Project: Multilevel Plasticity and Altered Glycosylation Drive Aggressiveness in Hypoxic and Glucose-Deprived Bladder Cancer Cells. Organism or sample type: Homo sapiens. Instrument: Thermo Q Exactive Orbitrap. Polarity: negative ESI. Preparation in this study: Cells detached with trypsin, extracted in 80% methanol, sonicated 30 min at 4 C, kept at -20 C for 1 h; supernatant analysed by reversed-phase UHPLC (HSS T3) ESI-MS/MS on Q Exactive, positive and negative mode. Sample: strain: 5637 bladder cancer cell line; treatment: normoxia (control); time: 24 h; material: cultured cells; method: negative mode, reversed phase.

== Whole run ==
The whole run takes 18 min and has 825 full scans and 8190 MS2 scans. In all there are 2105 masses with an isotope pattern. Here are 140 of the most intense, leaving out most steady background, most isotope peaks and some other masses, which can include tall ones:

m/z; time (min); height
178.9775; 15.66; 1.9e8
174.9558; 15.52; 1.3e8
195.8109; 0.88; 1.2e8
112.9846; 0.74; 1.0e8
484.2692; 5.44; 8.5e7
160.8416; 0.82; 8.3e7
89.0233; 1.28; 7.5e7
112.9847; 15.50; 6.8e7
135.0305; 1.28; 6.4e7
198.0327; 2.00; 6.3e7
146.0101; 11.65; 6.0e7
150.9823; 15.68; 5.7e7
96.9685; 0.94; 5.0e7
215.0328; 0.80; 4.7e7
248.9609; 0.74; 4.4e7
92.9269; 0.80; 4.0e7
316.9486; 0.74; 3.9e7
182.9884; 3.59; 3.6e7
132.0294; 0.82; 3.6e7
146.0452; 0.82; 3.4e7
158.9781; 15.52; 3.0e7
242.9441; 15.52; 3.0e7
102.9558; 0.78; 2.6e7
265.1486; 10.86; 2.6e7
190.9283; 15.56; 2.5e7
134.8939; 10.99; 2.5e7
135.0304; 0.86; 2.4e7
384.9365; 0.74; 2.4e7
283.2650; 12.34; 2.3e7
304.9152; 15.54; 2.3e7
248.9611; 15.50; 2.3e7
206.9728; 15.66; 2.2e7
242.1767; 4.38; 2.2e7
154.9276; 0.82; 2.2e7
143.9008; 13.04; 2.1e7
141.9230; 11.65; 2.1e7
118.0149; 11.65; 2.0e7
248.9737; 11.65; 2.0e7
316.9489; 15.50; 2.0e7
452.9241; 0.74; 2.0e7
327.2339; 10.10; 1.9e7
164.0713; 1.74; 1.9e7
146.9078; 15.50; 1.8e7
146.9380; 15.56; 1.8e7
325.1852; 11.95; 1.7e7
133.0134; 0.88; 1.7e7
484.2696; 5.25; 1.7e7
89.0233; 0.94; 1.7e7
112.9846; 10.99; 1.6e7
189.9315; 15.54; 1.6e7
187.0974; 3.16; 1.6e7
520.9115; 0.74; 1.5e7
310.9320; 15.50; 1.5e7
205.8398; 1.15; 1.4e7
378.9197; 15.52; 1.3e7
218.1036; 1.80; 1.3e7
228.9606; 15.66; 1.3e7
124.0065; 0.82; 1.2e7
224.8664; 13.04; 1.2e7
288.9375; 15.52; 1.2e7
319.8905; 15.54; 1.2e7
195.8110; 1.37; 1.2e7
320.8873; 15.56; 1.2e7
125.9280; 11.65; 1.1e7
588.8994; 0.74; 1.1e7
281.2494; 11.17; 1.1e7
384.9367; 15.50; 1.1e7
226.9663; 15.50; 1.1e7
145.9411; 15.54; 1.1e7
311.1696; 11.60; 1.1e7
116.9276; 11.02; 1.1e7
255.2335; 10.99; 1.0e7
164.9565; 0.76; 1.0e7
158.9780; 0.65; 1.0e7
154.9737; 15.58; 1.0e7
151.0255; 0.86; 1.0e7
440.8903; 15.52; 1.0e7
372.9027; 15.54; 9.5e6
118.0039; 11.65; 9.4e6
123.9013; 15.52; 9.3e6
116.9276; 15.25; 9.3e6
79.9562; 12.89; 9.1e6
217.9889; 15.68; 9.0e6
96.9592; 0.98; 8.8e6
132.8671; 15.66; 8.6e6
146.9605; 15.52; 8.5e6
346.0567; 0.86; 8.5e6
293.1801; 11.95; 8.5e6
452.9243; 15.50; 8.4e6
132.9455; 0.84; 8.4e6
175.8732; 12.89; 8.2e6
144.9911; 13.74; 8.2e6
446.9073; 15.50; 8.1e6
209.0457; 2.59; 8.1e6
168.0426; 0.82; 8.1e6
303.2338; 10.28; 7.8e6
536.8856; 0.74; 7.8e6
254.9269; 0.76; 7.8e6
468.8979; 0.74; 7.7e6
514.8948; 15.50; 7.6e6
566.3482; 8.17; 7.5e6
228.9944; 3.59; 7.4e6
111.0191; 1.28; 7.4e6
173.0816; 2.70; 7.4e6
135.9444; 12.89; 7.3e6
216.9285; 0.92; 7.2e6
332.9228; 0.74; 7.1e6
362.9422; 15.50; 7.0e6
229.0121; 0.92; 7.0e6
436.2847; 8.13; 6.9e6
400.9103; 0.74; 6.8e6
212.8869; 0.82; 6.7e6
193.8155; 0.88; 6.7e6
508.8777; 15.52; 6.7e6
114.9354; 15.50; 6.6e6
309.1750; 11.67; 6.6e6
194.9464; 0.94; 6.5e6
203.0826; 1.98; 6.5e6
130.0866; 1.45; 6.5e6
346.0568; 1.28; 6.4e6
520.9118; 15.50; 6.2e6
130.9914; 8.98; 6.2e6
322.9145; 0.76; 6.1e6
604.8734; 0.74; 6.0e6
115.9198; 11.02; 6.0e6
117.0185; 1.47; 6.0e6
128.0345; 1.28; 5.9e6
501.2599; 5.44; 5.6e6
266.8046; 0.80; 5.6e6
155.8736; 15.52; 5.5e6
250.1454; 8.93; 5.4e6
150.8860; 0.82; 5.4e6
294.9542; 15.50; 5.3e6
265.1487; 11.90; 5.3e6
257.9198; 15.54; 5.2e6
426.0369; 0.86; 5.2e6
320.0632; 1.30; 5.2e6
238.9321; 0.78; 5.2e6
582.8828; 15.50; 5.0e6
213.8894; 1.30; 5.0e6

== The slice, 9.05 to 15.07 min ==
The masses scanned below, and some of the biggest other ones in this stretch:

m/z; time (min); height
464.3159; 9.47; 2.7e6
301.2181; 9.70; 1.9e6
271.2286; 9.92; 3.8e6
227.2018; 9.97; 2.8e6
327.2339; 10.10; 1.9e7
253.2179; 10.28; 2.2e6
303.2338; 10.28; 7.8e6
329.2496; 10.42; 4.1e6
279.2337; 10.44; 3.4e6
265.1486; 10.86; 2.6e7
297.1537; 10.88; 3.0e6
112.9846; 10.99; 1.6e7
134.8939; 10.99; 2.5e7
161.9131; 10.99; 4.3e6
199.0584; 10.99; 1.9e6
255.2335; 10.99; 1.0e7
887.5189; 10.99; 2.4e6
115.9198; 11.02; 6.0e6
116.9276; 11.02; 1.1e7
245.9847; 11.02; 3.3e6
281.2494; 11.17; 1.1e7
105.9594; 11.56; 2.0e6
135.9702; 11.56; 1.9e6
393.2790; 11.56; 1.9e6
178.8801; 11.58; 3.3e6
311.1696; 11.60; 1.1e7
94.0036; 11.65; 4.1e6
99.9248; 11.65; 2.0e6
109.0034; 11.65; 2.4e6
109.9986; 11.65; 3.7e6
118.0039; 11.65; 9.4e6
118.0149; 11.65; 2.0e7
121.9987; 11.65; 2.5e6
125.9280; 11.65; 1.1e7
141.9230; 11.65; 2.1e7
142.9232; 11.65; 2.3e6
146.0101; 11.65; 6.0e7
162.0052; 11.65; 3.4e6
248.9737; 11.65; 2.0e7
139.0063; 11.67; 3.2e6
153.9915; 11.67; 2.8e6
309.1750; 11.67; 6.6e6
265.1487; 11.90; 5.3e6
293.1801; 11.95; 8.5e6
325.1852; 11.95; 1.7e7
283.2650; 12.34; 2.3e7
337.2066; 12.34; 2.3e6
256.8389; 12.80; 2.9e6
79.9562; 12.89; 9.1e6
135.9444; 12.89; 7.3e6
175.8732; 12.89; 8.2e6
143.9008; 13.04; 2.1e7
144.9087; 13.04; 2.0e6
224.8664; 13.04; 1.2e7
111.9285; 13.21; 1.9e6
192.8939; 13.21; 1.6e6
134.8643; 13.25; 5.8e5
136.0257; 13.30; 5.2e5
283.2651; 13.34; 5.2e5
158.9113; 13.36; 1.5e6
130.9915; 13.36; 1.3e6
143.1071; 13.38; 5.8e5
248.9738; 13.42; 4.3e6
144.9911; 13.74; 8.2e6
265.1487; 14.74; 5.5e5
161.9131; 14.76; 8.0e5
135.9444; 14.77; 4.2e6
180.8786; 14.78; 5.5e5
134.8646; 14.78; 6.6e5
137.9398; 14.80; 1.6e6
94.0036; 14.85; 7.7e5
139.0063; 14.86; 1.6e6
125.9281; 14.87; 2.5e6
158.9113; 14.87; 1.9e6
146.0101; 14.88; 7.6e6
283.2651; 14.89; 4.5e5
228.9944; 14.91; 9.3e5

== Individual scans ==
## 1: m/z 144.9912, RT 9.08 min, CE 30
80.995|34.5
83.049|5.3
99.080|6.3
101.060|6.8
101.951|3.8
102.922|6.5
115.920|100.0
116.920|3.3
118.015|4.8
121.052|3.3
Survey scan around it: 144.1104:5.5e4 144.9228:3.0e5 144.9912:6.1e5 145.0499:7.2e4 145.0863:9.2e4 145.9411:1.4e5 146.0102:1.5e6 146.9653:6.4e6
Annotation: Reads as inorganic or metal-containing ion. Estimated probability 0.80.

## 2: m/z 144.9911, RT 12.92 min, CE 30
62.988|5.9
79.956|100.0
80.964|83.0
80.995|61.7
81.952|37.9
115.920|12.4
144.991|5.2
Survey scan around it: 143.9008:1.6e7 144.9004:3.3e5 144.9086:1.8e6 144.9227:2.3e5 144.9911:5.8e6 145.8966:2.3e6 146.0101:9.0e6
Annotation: Reads as inorganic or metal-containing ion. Estimated probability 0.80.

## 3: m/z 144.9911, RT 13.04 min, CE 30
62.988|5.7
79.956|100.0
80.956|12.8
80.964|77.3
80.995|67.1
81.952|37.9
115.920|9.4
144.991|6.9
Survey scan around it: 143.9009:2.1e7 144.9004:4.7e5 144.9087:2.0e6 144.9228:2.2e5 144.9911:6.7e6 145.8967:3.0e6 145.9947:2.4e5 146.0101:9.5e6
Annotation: Reads as inorganic or metal-containing ion. Estimated probability 0.80.

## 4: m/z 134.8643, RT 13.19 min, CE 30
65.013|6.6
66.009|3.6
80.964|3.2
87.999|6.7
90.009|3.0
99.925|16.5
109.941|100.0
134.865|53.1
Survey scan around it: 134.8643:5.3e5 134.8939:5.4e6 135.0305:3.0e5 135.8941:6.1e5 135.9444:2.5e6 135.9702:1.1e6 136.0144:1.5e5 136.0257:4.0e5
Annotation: Reads as inorganic or metal-containing ion. Estimated probability 0.80. The spectrum may be mixed.

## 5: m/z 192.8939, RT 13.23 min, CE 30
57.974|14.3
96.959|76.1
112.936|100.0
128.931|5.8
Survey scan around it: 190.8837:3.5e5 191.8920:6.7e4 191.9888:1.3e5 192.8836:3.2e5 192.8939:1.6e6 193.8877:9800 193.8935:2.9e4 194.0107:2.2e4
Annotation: Reads as inorganic or metal-containing ion. Estimated probability 0.80.

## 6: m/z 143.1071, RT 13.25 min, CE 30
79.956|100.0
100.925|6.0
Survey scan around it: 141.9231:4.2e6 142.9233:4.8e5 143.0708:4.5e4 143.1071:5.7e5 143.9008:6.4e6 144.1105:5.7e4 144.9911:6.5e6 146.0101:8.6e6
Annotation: Reads as inorganic or metal-containing ion. Estimated probability 0.80. The spectrum may be mixed.

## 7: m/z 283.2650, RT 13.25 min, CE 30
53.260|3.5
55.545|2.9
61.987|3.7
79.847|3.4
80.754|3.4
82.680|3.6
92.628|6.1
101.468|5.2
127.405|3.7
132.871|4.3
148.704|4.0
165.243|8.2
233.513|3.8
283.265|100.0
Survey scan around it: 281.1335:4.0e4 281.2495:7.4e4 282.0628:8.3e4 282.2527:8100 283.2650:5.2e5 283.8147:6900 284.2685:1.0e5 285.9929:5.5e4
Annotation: The ion is C18H35O2-. A better scan would help confirm this.

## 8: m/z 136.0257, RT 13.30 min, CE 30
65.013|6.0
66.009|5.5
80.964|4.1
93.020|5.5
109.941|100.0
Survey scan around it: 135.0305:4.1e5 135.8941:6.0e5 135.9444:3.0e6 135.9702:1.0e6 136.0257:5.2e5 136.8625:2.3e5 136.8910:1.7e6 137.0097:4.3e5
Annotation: C4H2N5O-; most likely C4H3N5O as [M-H]-. No structure assigned. Much of the strong signal is not assigned to this ion. The spectrum may be mixed.

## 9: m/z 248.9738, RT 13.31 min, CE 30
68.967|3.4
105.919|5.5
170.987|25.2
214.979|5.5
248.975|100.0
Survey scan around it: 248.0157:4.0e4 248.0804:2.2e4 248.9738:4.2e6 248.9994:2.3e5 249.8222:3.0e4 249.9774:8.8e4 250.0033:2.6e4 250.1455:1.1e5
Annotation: Reads as inorganic or metal-containing ion. Estimated probability 0.65.

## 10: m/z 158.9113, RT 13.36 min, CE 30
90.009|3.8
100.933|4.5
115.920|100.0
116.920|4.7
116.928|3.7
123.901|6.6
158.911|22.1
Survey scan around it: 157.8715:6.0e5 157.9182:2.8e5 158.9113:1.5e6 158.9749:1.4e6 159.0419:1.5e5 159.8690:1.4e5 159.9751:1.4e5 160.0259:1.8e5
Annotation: Reads as inorganic or metal-containing ion. Estimated probability 0.80. The spectrum may be mixed.

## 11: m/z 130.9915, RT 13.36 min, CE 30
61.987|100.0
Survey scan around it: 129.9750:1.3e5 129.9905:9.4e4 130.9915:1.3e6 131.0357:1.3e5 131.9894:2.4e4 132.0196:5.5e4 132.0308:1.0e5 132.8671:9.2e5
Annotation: Reads as inorganic or metal-containing ion. A better scan would help confirm this. Estimated probability 0.70.

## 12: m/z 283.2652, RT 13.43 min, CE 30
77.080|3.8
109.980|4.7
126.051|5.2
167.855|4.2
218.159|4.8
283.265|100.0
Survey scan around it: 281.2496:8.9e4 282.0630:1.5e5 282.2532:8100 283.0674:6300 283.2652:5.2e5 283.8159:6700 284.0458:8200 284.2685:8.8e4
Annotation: Best ion formula, uncertain: C18H35O2-. A better scan would help confirm this.

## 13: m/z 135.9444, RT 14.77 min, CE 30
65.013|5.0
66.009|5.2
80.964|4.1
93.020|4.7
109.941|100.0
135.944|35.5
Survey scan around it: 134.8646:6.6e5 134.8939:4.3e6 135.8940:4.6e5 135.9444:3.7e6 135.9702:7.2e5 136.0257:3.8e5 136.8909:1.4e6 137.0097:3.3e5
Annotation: Reads as inorganic or metal-containing ion. Estimated probability 0.80.

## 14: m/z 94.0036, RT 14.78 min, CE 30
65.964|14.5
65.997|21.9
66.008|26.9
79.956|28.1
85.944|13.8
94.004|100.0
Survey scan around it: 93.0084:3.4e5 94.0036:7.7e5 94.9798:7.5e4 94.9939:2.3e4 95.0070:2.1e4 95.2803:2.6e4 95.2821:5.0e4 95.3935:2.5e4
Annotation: Reads as inorganic or metal-containing ion. A better scan would help confirm this. Estimated probability 0.77.

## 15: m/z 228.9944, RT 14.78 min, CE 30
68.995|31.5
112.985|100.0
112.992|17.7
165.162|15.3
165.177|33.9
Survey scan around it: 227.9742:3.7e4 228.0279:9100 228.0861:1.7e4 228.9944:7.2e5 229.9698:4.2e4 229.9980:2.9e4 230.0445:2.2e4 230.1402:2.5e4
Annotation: The ion is C4H3F6O4-. A better scan would help confirm this. Estimated probability 0.93.
Annotated peaks:
  112.985: C2F3O2-

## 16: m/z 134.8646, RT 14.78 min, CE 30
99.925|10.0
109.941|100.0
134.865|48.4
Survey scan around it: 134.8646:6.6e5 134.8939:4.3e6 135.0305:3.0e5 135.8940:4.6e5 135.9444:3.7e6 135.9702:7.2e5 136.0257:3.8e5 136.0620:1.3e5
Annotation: Reads as inorganic or metal-containing ion. Estimated probability 0.80. The spectrum may be mixed.

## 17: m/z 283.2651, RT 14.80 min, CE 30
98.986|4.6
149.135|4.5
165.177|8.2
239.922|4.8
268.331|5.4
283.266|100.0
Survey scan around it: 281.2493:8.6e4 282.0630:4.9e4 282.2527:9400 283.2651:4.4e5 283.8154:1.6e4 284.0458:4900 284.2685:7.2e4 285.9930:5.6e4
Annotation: Best ion formula, uncertain: C18H35O2-. A better scan would help confirm this.

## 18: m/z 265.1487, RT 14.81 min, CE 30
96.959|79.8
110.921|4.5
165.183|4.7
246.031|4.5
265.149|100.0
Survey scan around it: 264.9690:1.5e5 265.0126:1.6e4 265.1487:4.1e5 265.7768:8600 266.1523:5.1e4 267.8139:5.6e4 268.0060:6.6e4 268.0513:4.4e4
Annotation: The ion is C12H25O4S-. A better scan would help confirm this.

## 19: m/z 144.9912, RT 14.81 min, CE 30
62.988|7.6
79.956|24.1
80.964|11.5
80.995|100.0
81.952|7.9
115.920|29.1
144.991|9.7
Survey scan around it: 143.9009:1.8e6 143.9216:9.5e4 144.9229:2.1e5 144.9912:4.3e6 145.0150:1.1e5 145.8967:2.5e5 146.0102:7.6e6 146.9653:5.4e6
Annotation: Reads as inorganic or metal-containing ion. Estimated probability 0.80.

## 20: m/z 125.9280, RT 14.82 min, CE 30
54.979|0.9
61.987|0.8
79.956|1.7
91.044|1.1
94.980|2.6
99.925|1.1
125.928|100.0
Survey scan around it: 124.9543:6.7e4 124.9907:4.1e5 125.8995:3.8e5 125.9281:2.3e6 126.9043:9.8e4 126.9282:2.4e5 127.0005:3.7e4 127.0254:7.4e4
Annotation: Reads as inorganic or metal-containing ion. Estimated probability 0.80.

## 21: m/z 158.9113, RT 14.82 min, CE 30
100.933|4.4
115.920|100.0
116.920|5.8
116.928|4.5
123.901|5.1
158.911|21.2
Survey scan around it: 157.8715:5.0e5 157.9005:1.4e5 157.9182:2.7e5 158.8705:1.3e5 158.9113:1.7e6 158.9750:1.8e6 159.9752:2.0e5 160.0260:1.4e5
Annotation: Reads as inorganic or metal-containing ion. Estimated probability 0.80. The spectrum may be mixed.

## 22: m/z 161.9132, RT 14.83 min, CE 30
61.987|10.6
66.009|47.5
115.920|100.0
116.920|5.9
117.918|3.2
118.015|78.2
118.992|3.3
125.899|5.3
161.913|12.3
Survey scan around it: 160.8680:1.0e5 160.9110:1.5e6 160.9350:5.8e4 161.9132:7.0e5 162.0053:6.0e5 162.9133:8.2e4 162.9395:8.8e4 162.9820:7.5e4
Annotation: Reads as inorganic or metal-containing ion. Estimated probability 0.80. The spectrum may be mixed.

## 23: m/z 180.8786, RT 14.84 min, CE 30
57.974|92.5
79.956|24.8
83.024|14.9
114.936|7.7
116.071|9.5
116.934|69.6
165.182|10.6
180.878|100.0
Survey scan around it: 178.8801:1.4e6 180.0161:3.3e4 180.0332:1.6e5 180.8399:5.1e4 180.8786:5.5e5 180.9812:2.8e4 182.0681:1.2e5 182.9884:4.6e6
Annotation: Reads as inorganic or metal-containing ion. Estimated probability 0.80.

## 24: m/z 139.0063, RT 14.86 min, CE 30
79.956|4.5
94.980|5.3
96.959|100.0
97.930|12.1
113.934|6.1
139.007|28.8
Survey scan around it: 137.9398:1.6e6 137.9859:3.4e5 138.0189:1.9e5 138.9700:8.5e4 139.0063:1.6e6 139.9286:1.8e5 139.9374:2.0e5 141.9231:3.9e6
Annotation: C3H7O4S-; most likely C3H8O4S as [M-H]-. No structure assigned.

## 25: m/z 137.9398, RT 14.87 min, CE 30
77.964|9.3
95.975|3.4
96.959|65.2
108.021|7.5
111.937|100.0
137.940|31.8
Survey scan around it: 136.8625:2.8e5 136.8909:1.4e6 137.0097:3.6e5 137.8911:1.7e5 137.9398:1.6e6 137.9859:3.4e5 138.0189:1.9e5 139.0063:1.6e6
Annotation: Reads as inorganic or metal-containing ion. Estimated probability 0.80.

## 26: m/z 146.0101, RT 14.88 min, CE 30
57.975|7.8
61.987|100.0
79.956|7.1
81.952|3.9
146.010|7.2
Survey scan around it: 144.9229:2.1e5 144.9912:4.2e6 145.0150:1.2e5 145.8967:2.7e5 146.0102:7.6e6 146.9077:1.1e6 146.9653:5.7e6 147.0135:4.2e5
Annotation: Reads as inorganic or metal-containing ion. Estimated probability 0.80.

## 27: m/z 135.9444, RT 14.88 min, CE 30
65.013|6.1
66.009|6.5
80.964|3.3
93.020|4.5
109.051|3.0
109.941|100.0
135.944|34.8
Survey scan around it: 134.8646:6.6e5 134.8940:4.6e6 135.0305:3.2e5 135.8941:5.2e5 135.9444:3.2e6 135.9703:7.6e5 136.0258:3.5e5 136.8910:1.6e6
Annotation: Reads as inorganic or metal-containing ion. Estimated probability 0.80.

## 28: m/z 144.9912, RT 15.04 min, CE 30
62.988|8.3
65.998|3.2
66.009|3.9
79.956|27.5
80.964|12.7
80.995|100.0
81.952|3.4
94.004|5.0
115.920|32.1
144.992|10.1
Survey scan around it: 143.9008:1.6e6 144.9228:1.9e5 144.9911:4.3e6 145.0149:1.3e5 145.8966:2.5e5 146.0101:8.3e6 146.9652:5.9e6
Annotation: Reads as inorganic or metal-containing ion. A better scan would help confirm this. Estimated probability 0.78.

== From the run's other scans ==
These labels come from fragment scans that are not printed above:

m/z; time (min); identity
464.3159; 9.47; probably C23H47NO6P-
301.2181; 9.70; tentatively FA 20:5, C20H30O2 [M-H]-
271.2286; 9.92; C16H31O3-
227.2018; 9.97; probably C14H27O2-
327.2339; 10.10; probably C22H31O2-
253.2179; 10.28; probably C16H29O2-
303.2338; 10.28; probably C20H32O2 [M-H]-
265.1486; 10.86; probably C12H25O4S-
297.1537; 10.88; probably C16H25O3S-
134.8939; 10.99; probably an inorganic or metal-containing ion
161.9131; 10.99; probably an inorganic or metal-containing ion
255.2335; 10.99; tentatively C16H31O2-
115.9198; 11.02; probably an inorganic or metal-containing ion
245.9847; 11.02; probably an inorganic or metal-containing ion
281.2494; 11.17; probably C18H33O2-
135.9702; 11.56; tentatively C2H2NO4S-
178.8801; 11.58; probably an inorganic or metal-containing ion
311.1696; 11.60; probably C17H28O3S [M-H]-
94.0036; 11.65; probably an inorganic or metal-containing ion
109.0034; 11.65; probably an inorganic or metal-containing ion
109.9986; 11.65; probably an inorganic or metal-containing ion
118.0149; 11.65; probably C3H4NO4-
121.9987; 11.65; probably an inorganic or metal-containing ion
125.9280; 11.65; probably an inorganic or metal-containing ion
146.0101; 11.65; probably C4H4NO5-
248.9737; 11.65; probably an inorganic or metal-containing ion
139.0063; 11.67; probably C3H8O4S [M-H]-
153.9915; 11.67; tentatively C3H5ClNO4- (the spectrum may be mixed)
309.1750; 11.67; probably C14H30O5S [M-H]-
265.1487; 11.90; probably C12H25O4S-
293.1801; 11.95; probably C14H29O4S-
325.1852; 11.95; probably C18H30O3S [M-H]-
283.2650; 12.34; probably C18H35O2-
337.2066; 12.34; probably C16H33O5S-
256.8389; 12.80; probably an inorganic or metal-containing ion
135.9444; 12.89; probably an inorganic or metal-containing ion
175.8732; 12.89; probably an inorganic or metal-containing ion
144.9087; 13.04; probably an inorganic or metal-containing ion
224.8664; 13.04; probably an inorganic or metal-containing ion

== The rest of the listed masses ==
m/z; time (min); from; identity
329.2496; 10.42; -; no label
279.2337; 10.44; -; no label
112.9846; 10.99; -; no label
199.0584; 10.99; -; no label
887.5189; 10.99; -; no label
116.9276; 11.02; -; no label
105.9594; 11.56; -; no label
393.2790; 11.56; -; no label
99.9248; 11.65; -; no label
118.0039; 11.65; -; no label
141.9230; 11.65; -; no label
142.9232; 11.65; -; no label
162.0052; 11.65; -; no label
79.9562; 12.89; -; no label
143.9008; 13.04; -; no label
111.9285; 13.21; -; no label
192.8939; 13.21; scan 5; probably an inorganic or metal-containing ion
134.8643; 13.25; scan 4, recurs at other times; probably an inorganic or metal-containing ion (perhaps background, or a peak's tail)
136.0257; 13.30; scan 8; probably C4H3N5O [M-H]- (the spectrum may be mixed)
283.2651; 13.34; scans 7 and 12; probably C18H35O2-
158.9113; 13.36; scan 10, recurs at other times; probably an inorganic or metal-containing ion (perhaps background, or a peak's tail)
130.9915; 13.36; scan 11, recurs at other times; probably an inorganic or metal-containing ion (perhaps background, or a peak's tail)
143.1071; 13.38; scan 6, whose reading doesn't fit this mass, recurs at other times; no label (perhaps background, or a peak's tail)
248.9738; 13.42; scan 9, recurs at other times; probably an inorganic or metal-containing ion (perhaps background, or a peak's tail)
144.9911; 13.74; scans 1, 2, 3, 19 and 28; probably an inorganic or metal-containing ion
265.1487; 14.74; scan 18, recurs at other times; probably C12H25O4S- (perhaps background, or a peak's tail)
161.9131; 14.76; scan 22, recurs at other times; probably an inorganic or metal-containing ion (perhaps background, or a peak's tail)
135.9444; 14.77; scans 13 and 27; probably an inorganic or metal-containing ion
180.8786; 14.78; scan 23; probably an inorganic or metal-containing ion
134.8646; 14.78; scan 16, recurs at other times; probably an inorganic or metal-containing ion (perhaps background, or a peak's tail)
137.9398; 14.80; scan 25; probably an inorganic or metal-containing ion
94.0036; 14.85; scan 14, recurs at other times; probably an inorganic or metal-containing ion (perhaps background, or a peak's tail)
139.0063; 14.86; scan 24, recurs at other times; probably C3H8O4S [M-H]- (perhaps background, or a peak's tail)
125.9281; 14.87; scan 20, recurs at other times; probably an inorganic or metal-containing ion (perhaps background, or a peak's tail)
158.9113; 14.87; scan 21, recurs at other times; probably an inorganic or metal-containing ion (perhaps background, or a peak's tail)
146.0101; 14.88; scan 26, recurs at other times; probably an inorganic or metal-containing ion (perhaps background, or a peak's tail)
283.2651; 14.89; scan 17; tentatively C18H35O2-
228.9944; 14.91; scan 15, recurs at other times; probably C4H3F6O4- (perhaps background, or a peak's tail)